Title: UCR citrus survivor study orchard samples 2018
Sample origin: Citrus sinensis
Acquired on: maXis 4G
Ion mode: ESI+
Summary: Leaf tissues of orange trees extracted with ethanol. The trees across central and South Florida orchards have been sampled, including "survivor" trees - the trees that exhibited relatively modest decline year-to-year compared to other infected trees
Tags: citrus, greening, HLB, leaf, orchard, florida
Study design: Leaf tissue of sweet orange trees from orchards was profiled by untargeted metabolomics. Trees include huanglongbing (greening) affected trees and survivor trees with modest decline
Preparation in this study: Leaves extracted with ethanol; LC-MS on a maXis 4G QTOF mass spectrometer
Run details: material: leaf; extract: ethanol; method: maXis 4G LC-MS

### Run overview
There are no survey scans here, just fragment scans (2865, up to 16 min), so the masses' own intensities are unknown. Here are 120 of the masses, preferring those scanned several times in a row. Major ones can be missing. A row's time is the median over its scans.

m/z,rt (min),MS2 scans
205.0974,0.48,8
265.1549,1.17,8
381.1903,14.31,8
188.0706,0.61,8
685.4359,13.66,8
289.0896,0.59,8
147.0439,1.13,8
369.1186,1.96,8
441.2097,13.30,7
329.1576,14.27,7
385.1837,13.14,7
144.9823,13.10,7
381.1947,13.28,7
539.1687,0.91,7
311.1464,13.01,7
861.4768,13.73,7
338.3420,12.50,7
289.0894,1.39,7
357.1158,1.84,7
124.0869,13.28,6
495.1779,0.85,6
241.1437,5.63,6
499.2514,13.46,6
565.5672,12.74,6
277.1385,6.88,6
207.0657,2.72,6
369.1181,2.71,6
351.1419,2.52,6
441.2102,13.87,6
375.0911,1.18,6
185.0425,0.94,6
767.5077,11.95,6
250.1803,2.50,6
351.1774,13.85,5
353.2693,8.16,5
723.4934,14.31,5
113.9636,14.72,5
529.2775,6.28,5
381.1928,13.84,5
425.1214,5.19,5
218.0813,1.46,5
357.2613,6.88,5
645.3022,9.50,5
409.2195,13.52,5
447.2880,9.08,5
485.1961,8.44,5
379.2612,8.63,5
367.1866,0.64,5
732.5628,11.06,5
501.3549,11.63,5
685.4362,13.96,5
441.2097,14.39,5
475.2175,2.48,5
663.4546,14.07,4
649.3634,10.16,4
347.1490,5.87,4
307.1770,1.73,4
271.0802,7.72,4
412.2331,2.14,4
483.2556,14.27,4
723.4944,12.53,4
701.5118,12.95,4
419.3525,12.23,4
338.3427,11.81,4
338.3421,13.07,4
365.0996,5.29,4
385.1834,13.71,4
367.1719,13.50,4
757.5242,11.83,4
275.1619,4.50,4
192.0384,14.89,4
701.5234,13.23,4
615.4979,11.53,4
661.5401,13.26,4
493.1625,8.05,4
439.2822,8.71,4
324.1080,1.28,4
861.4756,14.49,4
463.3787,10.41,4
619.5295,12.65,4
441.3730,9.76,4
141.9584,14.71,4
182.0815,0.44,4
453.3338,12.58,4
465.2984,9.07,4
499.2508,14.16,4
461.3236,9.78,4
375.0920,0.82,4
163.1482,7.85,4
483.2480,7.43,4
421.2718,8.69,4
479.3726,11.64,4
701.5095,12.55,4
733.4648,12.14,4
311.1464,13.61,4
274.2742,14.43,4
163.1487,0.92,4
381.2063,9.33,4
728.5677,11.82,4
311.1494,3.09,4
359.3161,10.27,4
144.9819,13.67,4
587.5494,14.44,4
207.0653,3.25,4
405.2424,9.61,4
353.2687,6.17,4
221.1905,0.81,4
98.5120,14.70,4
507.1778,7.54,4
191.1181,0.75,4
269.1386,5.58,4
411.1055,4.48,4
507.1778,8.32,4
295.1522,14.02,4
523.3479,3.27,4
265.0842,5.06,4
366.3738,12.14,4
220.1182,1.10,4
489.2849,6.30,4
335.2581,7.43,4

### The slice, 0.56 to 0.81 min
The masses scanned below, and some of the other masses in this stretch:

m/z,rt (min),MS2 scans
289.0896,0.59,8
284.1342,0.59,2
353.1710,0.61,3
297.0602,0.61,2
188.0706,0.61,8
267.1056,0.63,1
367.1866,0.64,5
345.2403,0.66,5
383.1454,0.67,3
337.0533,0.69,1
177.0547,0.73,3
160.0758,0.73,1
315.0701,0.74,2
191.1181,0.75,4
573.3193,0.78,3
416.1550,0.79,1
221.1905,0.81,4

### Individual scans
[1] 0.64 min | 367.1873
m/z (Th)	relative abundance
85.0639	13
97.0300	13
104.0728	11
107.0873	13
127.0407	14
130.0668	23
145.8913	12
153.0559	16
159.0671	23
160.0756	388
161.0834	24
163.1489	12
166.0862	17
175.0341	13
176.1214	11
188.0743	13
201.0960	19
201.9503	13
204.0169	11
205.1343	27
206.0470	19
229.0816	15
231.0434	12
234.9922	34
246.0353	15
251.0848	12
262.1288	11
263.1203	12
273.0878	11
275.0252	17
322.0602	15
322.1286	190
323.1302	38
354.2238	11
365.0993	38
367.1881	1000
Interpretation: Best ion formula, uncertain: C18H27N2O6+. A better scan would help confirm this.
Chance of each structure for C18H26N2O6 [M+H]+:
  6% CN(C)CCc1c[nH]c2cccc(OC3(CO)OC(CO)C(O)C3O)c12
  5% CN(C)CCc1c[nH]c2ccc(OC3OC(CO)C(O)C(O)C3O)cc12
  89% other
Assigned peaks:
  160.0756 C10H10NO+
  166.0862 C9H12NO2+
  205.1343 C12H17N2O+
  322.1286 C16H20NO6+
  367.1881 C18H27N2O6+ (precursor)

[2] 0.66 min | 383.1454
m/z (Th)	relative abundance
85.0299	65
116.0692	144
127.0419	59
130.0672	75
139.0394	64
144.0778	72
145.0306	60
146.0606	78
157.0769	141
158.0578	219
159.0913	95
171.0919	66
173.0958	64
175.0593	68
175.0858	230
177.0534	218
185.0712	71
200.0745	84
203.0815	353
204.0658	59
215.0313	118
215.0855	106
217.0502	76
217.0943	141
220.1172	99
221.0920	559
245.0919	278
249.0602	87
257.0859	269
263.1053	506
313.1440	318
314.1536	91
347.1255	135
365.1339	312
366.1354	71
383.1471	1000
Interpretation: Likely formula C17H22N2O8 ([M+H]+, ion C17H23N2O8+).
Assigned peaks:
  127.0419 C9H5N+•
  139.0394 C7H7O3+
  146.0606 C9H8NO+
  157.0769 C10H9N2+
  159.0913 C10H11N2+
  171.0919 C11H11N2+
  173.0958 C12H13O+
  175.0593 C7H11O5+
  175.0858 C10H11N2O+
  185.0712 C11H9N2O+
  203.0815 C11H11N2O2+
  204.0658 C11H10NO3+
  217.0502 C12H9O4+
  220.1172 C9H18NO5+
  221.0920 C11H13N2O3+
  245.0919 C13H13N2O3+
  249.0602 C9H13O8+
  365.1339 C17H21N2O7+
  383.1471 C17H23N2O8+ (precursor)

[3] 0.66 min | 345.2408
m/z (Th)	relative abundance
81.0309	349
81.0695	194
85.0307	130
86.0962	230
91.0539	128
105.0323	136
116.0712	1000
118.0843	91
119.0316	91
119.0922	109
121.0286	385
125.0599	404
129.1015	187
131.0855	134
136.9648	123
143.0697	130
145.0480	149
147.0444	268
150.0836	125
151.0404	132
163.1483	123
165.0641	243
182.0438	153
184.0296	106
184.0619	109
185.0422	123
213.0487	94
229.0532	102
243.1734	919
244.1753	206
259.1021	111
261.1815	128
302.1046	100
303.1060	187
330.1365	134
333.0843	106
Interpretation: By mass alone: 163.1483 C12H19+, 131.0855 C10H11+, 125.0599 C7H9O2+, 91.0539 C7H7+, 86.0962 C5H12N+, 81.0695 C6H9+. Possible markers: 86.0962 (leucine or isoleucine immonium).

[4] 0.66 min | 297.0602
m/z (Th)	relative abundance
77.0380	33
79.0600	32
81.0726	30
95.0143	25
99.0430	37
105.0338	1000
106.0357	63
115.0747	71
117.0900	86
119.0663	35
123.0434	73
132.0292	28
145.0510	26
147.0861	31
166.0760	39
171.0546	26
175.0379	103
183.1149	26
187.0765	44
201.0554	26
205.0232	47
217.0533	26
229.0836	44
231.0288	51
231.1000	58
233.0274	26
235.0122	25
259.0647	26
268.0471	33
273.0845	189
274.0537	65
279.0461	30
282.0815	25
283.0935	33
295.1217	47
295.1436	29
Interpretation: Best ion formula, uncertain: C13H13O8+.
Assigned peaks:
  105.0338 C7H5O+
  123.0434 C7H7O2+
  231.0288 C12H7O5+

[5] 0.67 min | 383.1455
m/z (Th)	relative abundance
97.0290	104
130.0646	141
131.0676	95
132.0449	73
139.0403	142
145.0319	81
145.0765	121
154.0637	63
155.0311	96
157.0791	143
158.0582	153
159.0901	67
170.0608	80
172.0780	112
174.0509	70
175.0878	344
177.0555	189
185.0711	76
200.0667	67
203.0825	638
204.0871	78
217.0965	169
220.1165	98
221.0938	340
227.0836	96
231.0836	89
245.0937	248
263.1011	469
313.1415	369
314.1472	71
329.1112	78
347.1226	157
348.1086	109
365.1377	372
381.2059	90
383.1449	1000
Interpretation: Best ion formula, uncertain: C17H23N2O8+. A better scan would help confirm this.

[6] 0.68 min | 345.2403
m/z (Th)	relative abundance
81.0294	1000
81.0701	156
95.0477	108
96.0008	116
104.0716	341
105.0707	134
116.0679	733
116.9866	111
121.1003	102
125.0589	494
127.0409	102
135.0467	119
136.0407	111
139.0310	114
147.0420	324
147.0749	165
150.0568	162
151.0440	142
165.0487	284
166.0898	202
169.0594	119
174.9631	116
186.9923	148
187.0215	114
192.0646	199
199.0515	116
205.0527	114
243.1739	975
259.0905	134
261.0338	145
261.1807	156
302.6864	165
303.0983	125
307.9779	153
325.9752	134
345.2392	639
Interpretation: Best ion formula, uncertain: C20H34NaO3+. A better scan would help confirm this. Some main peaks are unassigned, so the spectrum may be mixed.

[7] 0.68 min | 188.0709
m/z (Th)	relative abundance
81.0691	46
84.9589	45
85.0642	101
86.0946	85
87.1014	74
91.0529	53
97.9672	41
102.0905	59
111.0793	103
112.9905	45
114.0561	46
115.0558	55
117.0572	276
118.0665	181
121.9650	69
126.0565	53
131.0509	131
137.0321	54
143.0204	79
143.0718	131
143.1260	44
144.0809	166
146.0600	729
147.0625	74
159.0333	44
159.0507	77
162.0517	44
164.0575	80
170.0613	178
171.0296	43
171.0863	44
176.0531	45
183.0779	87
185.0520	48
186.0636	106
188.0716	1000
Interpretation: The ion is C11H10NO2+.

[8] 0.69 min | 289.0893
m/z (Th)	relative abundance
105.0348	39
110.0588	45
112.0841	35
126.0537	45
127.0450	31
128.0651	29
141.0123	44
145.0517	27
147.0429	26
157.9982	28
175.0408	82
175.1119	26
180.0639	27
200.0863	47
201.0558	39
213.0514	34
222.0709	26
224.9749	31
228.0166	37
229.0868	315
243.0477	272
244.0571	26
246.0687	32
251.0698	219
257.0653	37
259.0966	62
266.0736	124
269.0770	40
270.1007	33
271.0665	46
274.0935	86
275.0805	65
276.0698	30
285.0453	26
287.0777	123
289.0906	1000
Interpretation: The ion is C10H18NaO8+. A better scan would help confirm this.

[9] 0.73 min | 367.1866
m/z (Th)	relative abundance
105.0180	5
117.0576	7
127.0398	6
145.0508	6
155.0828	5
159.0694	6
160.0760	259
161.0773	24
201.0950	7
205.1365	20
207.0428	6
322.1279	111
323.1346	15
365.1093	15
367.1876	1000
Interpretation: [M+H]+ of C18H26N2O6; a weak lead is CN(C)CCc1c[nH]c2ccc(OC3OC(CO)C(O)C(O)C3O)cc12 or something close to it.
Assigned peaks:
  160.0760 C10H10NO+
  322.1279 C16H20NO6+
  367.1876 C18H27N2O6+ (precursor)

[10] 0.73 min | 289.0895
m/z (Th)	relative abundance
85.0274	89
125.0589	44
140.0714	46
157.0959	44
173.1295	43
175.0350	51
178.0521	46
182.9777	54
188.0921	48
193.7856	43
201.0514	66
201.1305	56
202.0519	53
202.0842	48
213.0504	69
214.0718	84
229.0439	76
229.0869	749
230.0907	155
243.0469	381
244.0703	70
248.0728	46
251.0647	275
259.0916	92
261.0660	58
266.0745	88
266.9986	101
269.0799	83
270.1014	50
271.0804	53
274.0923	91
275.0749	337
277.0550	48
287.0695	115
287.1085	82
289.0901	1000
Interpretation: The ion is C10H18NaO8+. A better scan would help confirm this.

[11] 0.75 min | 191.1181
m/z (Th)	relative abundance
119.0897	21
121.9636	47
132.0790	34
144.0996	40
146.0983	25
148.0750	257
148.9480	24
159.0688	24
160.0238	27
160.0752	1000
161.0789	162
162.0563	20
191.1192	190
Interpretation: Likely formula C11H14N2O ([M+H]+, ion C11H15N2O+). A better scan would help confirm this.
Chance of each structure for C11H14N2O [M+H]+:
  29% N-Methylserotonin, CNCCc1c[nH]c2ccc(O)cc12
  20% Norpsilocin, CNCCc1c[nH]c2cccc(O)c12
  51% other
Assigned peaks:
  148.0750 C9H10NO+
  160.0752 C10H10NO+
  191.1192 C11H15N2O+ (precursor)

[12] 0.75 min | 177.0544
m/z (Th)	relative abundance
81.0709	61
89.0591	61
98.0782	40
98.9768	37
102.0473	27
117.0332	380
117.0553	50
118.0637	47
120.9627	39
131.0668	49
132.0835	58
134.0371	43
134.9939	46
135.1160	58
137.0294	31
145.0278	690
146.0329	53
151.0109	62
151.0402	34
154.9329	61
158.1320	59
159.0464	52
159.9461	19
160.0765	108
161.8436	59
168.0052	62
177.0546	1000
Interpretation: Likely formula C10H8O3 ([M+H]+, ion C10H9O3+).
Assigned peaks:
  117.0332 C8H5O+
  145.0278 C9H5O2+
  177.0546 C10H9O3+ (precursor)

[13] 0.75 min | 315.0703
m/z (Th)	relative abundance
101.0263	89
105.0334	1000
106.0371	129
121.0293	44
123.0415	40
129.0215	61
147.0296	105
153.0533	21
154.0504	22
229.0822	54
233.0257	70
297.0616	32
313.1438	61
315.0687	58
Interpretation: Best ion formula, uncertain: C13H15O9+. Another ion of the same compound would help confirm this.
Assigned peaks:
  105.0334 C7H5O+
  121.0293 C7H5O2+
  147.0296 C5H7O5+
  315.0687 C13H15O9+ (precursor)

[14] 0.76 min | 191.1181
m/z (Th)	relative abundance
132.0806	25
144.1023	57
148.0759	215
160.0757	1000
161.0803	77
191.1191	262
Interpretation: Likely formula C11H14N2O ([M+H]+, ion C11H15N2O+). A better scan would help confirm this.
Chance of each structure for C11H14N2O [M+H]+:
  30% N-Methylserotonin, CNCCc1c[nH]c2ccc(O)cc12
  17% Norpsilocin, CNCCc1c[nH]c2cccc(O)c12
  53% other
Assigned peaks:
  148.0759 C9H10NO+
  160.0757 C10H10NO+
  191.1191 C11H15N2O+ (precursor)

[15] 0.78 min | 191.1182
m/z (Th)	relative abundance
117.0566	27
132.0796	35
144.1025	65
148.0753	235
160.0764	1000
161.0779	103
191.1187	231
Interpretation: Likely formula C11H14N2O ([M+H]+, ion C11H15N2O+). A better scan would help confirm this.
Chance of each structure for C11H14N2O [M+H]+:
  30% N-Methylserotonin, CNCCc1c[nH]c2ccc(O)cc12
  17% Norpsilocin, CNCCc1c[nH]c2cccc(O)c12
  53% other
Assigned peaks:
  148.0753 C9H10NO+
  160.0764 C10H10NO+
  191.1187 C11H15N2O+ (precursor)

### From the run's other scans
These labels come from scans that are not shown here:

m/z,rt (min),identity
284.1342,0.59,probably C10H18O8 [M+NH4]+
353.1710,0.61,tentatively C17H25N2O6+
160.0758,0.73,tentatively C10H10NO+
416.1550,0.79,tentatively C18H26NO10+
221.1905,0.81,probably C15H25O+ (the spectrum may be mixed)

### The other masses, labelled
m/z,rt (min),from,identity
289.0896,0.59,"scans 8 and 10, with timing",probably [M+Na]+ of the molecule that gives 284.1342 (C10H18O8)
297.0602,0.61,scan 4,tentatively C13H13O8+
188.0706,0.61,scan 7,probably C11H10NO2+
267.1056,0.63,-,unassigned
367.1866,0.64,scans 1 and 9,"tentatively CN(C)CCc1c[nH]c2ccc(OC3OC(CO)C(O)C(O)C3O)cc12 or an isomer, C18H26N2O6 [M+H]+"
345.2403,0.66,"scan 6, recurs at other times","tentatively C20H34NaO3+ (the spectrum may be mixed) (perhaps background, or a peak's tail)"
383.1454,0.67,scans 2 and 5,probably C17H22N2O8 [M+H]+
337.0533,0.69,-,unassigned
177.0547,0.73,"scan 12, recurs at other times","probably C10H8O3 [M+H]+ (perhaps background, or a peak's tail)"
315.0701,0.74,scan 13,tentatively C13H15O9+
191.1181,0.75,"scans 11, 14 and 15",probably C11H14N2O [M+H]+
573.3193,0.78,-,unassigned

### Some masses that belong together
- At 0.59 min, 2 masses probably come from one molecule, C10H18O8: 284.1342 [M+NH4]+ and 289.0896 [M+Na]+.